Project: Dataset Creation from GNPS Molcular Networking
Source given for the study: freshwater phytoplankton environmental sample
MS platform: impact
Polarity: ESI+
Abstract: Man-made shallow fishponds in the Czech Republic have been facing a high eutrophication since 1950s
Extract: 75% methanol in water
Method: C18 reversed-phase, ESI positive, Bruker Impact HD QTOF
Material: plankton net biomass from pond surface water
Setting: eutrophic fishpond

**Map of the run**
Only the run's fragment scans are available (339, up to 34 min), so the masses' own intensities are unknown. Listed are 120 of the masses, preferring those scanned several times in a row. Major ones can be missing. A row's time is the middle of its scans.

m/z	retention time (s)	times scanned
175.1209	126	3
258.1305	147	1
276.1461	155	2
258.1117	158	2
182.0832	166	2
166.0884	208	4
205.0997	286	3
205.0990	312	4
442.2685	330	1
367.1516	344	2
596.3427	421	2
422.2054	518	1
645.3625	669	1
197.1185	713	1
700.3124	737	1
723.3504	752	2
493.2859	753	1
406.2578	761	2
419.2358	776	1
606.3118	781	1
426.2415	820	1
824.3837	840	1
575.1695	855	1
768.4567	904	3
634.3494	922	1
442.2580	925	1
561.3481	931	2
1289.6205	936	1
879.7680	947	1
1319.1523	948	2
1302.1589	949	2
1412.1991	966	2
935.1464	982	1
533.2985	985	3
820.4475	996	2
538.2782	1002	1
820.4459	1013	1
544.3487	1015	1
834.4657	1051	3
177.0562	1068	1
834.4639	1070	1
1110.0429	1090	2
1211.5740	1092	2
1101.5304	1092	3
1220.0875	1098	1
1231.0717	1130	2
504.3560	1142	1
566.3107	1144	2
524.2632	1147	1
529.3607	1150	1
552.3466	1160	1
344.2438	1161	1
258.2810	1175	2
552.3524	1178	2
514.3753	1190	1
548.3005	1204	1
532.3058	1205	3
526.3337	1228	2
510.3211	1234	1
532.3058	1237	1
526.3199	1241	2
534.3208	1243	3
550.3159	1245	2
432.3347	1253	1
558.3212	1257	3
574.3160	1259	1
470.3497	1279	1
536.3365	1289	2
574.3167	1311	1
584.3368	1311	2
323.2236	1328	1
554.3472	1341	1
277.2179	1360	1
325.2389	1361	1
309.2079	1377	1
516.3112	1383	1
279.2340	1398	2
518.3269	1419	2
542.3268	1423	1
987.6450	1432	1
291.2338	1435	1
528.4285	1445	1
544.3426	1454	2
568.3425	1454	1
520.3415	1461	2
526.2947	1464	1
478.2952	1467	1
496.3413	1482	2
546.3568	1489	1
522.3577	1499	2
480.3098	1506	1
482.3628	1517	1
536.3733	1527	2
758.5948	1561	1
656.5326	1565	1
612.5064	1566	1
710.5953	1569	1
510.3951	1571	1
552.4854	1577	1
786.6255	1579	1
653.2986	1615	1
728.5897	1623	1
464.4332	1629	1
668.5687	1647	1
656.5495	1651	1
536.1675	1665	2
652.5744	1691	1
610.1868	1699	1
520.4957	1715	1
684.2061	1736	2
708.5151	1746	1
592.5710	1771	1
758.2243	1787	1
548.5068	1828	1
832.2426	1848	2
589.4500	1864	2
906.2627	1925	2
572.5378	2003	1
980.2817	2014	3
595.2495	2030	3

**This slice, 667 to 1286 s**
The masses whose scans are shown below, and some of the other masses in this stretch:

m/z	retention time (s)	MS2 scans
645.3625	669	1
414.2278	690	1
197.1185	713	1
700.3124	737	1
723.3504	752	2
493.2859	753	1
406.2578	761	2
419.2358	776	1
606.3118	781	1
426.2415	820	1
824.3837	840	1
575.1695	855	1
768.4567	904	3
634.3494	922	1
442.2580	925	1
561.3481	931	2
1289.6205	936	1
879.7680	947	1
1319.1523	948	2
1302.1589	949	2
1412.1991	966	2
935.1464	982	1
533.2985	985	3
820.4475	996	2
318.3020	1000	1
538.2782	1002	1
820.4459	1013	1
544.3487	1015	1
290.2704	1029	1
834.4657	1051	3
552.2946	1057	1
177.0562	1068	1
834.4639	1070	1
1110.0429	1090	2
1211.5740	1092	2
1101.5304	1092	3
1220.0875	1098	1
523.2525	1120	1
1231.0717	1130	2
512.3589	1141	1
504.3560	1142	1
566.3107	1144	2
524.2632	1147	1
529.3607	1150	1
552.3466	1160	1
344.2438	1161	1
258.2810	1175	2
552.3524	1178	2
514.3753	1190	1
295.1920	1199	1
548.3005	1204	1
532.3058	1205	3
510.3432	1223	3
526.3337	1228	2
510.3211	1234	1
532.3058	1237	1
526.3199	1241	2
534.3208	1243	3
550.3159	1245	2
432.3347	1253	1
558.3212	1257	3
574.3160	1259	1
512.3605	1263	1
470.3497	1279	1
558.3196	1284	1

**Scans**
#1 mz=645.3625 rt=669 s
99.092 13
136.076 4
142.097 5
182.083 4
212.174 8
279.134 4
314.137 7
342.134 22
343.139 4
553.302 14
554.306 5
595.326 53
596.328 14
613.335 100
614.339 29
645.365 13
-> Precursor loses CH4O to 613.335. By mass alone: 99.092 C5H11N2+. Formula: undetermined. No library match.

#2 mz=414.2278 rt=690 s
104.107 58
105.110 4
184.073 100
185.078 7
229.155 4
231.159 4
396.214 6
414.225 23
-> Tentatively the lipid LPC 9:0;O (C17H36NO8P, [M+H]+).
Peak assignments: m/z 104.107 C5H14NO+; m/z 231.159 C12H23O4+ (C5H14NO4P lost); m/z 396.214 C17H35NO7P+ (H2O lost); m/z 414.225 C17H37NO8P+ precursor

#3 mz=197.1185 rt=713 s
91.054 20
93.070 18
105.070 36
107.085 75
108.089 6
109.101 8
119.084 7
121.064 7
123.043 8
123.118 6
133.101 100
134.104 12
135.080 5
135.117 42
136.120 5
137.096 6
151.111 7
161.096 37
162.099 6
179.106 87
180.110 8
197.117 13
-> Neutral formula C11H16O3 ([M+H]+); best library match Loliolide, SMILES CC1(C)CC(O)CC2(C)OC(=O)C=C12.
Peak assignments: m/z 91.054 C7H7+ (C4H10O3 lost); m/z 93.070 C7H9+ (C4H8O3 lost); m/z 105.070 C8H9+ (C3H8O3 lost); m/z 107.085 C8H11+ (C3H6O3 lost); m/z 109.101 C8H13+ (C3H4O3 lost); m/z 119.084 C9H11+ (C2H6O3 lost); m/z 121.064 C8H9O+ (C3H8O2 lost); m/z 123.043 C7H7O2+ (C4H10O lost); m/z 123.118 C9H15+ (C2H2O3 lost); m/z 133.101 C10H13+ (CH2O2 + H2O lost); m/z 135.080 C9H11O+ (C2H6O2 lost); m/z 135.117 C10H15+ (CH2O3 lost); m/z 137.096 C9H13O+ (C2H4O2 lost); m/z 151.111 C10H15O+ (CH2O2 lost); m/z 161.096 C11H13O+ (2 H2O lost); m/z 179.106 C11H15O2+ (H2O lost); m/z 197.117 C11H17O3+ precursor

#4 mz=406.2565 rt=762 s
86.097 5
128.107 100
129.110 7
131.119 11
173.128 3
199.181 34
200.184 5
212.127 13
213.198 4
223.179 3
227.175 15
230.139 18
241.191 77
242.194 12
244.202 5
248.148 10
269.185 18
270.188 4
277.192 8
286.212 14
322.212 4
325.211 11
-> By mass alone: 131.119 C6H15N2O+, 86.097 C5H12N+. Tentative formulas, best first: C18H36N3O7+, score 0.13. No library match.

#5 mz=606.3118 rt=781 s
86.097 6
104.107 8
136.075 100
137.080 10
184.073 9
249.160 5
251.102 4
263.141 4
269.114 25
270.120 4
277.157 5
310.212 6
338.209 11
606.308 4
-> By mass alone: 104.107 C5H14NO+, 86.097 C5H12N+. Formula: undetermined. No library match.

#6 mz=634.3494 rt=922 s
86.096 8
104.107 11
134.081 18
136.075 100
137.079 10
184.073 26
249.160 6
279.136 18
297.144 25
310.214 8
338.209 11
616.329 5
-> By mass alone: 134.081 C5H12NO3+, 104.107 C5H14NO+, 86.096 C5H12N+. Formula: undetermined. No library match.

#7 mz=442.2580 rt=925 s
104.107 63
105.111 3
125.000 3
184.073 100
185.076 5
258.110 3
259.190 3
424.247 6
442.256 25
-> Tentatively the lipid LPC 11:0;O (C19H40NO8P, [M+H]+).
Peak assignments: m/z 104.107 C5H14NO+; m/z 424.247 C19H39NO7P+ (H2O lost); m/z 442.256 C19H41NO8P+ precursor

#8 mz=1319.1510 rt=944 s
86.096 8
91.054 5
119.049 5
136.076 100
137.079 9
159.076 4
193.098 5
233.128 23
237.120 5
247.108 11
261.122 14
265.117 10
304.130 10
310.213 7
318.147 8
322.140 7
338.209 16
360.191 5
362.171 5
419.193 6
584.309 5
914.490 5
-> By mass alone: 91.054 C7H7+, 86.096 C5H12N+. Formula: undetermined. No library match.

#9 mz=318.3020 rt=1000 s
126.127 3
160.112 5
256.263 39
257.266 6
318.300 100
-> Ion C18H40NO3+, likely [M+H]+ of C18H39NO3; structure open.
Peak assignments: m/z 126.127 C8H16N+; m/z 256.263 C16H34NO+ (C2H6O2 lost); m/z 318.300 C18H40NO3+ precursor

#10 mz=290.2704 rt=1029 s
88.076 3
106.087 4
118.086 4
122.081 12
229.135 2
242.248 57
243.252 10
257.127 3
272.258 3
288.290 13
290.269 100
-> Ion C16H36NO3+, likely [M+H]+ of C16H35NO3; structure open.
Structure candidates for C16H35NO3 [M+H]+, most likely first: N,N-bis(2-hydroxyethyl)dodecan-1-amine oxide, CCCCCCCCCCCC[N+]([O-])(CCO)CCO: 0.46; other: 0.54
Peak assignments: m/z 88.076 C4H10NO+; m/z 106.087 C4H12NO2+ (C12H24O lost); m/z 118.086 C5H12NO2+ (C11H24O lost); m/z 122.081 C4H12NO3+ (C12H24 lost); m/z 242.248 C15H32NO+ (CH4O2 lost); m/z 272.258 C16H34NO2+ (H2O lost); m/z 290.269 C16H36NO3+ precursor

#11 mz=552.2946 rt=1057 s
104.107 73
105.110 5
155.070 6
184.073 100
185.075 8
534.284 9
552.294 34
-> By mass alone: 104.107 C5H14NO+. Commonly read as 104.107 (choline), though other structures fit. Tentative formulas, best first: C27H42N3O9+, score 0.21. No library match.

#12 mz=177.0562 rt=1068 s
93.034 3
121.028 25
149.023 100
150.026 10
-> Ion formula C10H9O3+; adduct and structure open.
Structure candidates for C10H10O4 [M+H-H2O]+, most likely first: Monoethyl phthalate, CCOC(=O)c1ccccc1C(=O)O: 0.35; other: 0.65
Peak assignments: m/z 121.028 C7H5O2+ (C3H4O lost); m/z 149.023 C8H5O3+ (C2H4 lost)

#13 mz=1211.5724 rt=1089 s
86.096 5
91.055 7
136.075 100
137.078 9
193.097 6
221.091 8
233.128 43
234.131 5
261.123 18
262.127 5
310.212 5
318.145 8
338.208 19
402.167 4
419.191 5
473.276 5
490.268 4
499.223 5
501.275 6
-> By mass alone: 91.055 C7H7+, 86.096 C5H12N+. Formula: undetermined. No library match.

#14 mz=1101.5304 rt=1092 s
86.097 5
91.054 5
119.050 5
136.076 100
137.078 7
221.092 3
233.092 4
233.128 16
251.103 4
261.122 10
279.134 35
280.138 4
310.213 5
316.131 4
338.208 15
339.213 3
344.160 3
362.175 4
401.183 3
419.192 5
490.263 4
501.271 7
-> By mass alone: 91.054 C7H7+, 86.097 C5H12N+. Formula: undetermined. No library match.

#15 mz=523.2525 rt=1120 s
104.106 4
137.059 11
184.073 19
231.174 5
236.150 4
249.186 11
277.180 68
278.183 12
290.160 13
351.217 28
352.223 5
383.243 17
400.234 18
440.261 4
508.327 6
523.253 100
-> By mass alone: 104.106 C5H14NO+. Tentative formulas, best first: C22H39N2O12+, score 0.11. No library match.

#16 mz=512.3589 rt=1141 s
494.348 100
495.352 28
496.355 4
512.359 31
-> Precursor loses H2O to 494.348. Tentative formulas, best first: C28H50NO7+, score 0.81; C26H51NNaO7+, score 0.14. Top candidate: [M+H]+ of C28H49NO7. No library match.

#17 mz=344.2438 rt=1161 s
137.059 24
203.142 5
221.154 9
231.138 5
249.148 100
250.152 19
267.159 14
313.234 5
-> Ion C18H34NO5+, likely [M+NH4]+ of C18H30O5; structure open.
Peak assignments: m/z 137.059 C8H9O2+; m/z 231.138 C15H19O2+; m/z 249.148 C15H21O3+; m/z 267.159 C15H23O4+

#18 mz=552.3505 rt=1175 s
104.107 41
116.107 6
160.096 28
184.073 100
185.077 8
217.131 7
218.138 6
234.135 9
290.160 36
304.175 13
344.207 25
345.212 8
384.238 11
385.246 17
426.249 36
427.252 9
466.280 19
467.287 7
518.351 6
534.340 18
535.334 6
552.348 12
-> Precursor loses H2O to 534.340. By mass alone: 104.107 C5H14NO+. Commonly read as 104.107 (choline), though other structures fit. Tentative formulas, best first: C28H51NNaO8+, score 0.15. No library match.

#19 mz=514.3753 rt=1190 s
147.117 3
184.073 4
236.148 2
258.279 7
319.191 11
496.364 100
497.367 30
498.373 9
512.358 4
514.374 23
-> Tentative composition C28H52NO7+.
Peak assignments: m/z 258.279 C16H36NO+; m/z 496.364 C28H50NO6+ (H2O lost); m/z 514.374 C28H52NO7+ precursor

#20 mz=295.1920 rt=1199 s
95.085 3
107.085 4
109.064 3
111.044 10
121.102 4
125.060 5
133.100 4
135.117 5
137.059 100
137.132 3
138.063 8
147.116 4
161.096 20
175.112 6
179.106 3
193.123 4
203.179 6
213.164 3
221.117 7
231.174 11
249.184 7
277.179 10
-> Ion C17H27O4+, likely [M+H]+ of C17H26O4; structure open.
Peak assignments: m/z 107.085 C8H11+ (C9H16O4 lost); m/z 111.044 C6H7O2+ (C11H20O2 lost); m/z 125.060 C7H9O2+ (C10H18O2 lost); m/z 133.100 C10H13+ (C7H14O4 lost); m/z 135.117 C10H15+ (C7H12O4 lost); m/z 137.059 C8H9O2+ (C9H18O2 lost); m/z 147.116 C11H15+ (C6H12O4 lost); m/z 161.096 C11H13O+ (C6H14O3 lost); m/z 175.112 C12H15O+ (C5H12O3 lost); m/z 203.179 C15H23+ (C2H4O4 lost); m/z 221.117 C13H17O3+ (C4H10O lost); m/z 231.174 C16H23O+ (CH2O2 + H2O lost); m/z 249.184 C16H25O2+ (CH2O2 lost); m/z 277.179 C17H25O3+ (H2O lost)

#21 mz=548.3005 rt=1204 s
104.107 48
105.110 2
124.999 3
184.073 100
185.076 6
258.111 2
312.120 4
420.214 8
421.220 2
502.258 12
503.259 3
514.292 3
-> Precursor loses C2H6O to 502.258. By mass alone: 104.107 C5H14NO+. Commonly read as 104.107 (choline), though other structures fit. Formula: undetermined. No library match.

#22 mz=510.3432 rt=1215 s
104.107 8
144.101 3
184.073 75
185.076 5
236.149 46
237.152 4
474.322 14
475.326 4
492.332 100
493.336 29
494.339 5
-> Precursor loses H2O to 492.332, 2 H2O to 474.322. By mass alone: 104.107 C5H14NO+. Formula: undetermined. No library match.

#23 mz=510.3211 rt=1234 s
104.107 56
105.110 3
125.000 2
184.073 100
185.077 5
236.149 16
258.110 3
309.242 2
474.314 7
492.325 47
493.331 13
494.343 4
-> Tentatively the lipid LPC 16:1;O (C24H48NO8P, [M+H]+).
Peak assignments: m/z 104.107 C5H14NO+; m/z 236.149 C10H22NO5+

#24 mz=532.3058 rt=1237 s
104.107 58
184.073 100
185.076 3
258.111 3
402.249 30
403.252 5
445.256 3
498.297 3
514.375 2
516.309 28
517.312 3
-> Comes out with scan 23, and together they fit one molecule, C24H48NO8P, as [M+H]+ there and [M+Na]+ here. The ion is then C24H48NNaO8P+.
Peak assignments: m/z 104.107 C5H14NO+

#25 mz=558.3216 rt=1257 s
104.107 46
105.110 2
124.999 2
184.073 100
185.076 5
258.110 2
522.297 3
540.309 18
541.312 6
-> Tentatively the lipid LPC 20:5;O (C28H48NO8P, [M+H]+).
Peak assignments: m/z 104.107 C5H14NO+; m/z 540.309 C28H47NO7P+ (H2O lost)

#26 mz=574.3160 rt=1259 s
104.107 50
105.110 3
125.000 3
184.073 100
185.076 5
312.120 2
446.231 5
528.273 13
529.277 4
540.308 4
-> Ion C28H49NO9P+, likely [M+H]+ of C28H48NO9P; structure open.
Peak assignments: m/z 104.107 C5H14NO+; m/z 446.231 C21H37NO7P+ (C7H12O2 lost); m/z 528.273 C26H43NO8P+ (C2H6O lost)

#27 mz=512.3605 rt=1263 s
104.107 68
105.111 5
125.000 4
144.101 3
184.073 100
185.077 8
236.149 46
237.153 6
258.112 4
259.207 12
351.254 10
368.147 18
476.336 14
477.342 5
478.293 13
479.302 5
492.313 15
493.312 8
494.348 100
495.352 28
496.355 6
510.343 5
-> Precursor loses H2O to 494.348, 2 H2O to 476.336. By mass alone: 104.107 C5H14NO+. Commonly read as 104.107 (choline), though other structures fit. Formula: undetermined. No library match.

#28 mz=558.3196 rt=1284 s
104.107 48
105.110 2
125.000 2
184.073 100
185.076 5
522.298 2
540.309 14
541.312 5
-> Tentatively the lipid LPC 20:5;O (C28H48NO8P, [M+H]+).
Peak assignments: m/z 104.107 C5H14NO+; m/z 540.309 C28H47NO7P+ (H2O lost)

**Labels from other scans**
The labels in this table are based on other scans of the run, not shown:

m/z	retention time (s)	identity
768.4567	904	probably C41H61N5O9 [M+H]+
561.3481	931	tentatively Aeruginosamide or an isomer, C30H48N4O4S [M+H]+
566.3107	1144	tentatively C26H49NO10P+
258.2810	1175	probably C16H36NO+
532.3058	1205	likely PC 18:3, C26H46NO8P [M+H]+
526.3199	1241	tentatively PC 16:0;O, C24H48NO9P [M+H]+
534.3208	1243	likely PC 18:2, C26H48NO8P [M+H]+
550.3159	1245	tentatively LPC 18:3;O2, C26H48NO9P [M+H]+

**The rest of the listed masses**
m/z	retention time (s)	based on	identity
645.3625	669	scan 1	no label
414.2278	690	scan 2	tentatively LPC 9:0;O, C17H36NO8P [M+H]+
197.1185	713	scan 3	putatively Loliolide, C11H16O3 [M+H]+
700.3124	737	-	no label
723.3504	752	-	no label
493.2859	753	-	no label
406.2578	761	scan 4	no label
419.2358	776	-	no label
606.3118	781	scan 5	no label
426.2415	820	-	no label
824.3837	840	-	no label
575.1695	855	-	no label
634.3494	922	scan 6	no label
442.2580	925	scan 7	tentatively LPC 11:0;O, C19H40NO8P [M+H]+
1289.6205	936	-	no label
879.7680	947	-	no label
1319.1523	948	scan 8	no label
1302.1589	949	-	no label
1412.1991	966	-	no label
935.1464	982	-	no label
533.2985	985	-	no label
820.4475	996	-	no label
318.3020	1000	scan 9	probably C18H39NO3 [M+H]+
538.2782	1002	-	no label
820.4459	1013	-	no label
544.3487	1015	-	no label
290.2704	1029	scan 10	probably C16H35NO3 [M+H]+
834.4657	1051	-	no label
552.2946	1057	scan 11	no label
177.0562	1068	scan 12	C10H9O3+
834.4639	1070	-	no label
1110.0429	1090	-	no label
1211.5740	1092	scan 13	no label
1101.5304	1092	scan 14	no label
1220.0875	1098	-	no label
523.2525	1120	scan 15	no label
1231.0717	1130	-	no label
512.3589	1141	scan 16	no label
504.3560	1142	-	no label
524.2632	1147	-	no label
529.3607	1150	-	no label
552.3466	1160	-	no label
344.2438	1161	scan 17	probably C18H30O5 [M+NH4]+
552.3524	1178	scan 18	no label
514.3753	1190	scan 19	tentatively C28H52NO7+
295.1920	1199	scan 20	probably C17H26O4 [M+H]+
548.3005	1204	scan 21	no label
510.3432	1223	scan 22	no label
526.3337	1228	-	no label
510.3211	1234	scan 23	tentatively LPC 16:1;O, C24H48NO8P [M+H]+
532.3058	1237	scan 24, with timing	probably [M+Na]+ of the molecule that gives 510.3211 (tentatively LPC 16:1;O)
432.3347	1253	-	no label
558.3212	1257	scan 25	tentatively LPC 20:5;O, C28H48NO8P [M+H]+
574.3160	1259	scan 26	probably C28H48NO9P [M+H]+
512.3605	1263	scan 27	no label
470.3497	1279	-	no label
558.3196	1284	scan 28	tentatively LPC 20:5;O, C28H48NO8P [M+H]+

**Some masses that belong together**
- At 1234 s, 2 masses probably come from one molecule, tentatively LPC 16:1;O (C24H48NO8P): 510.3211 [M+H]+ and 532.3058 [M+Na]+.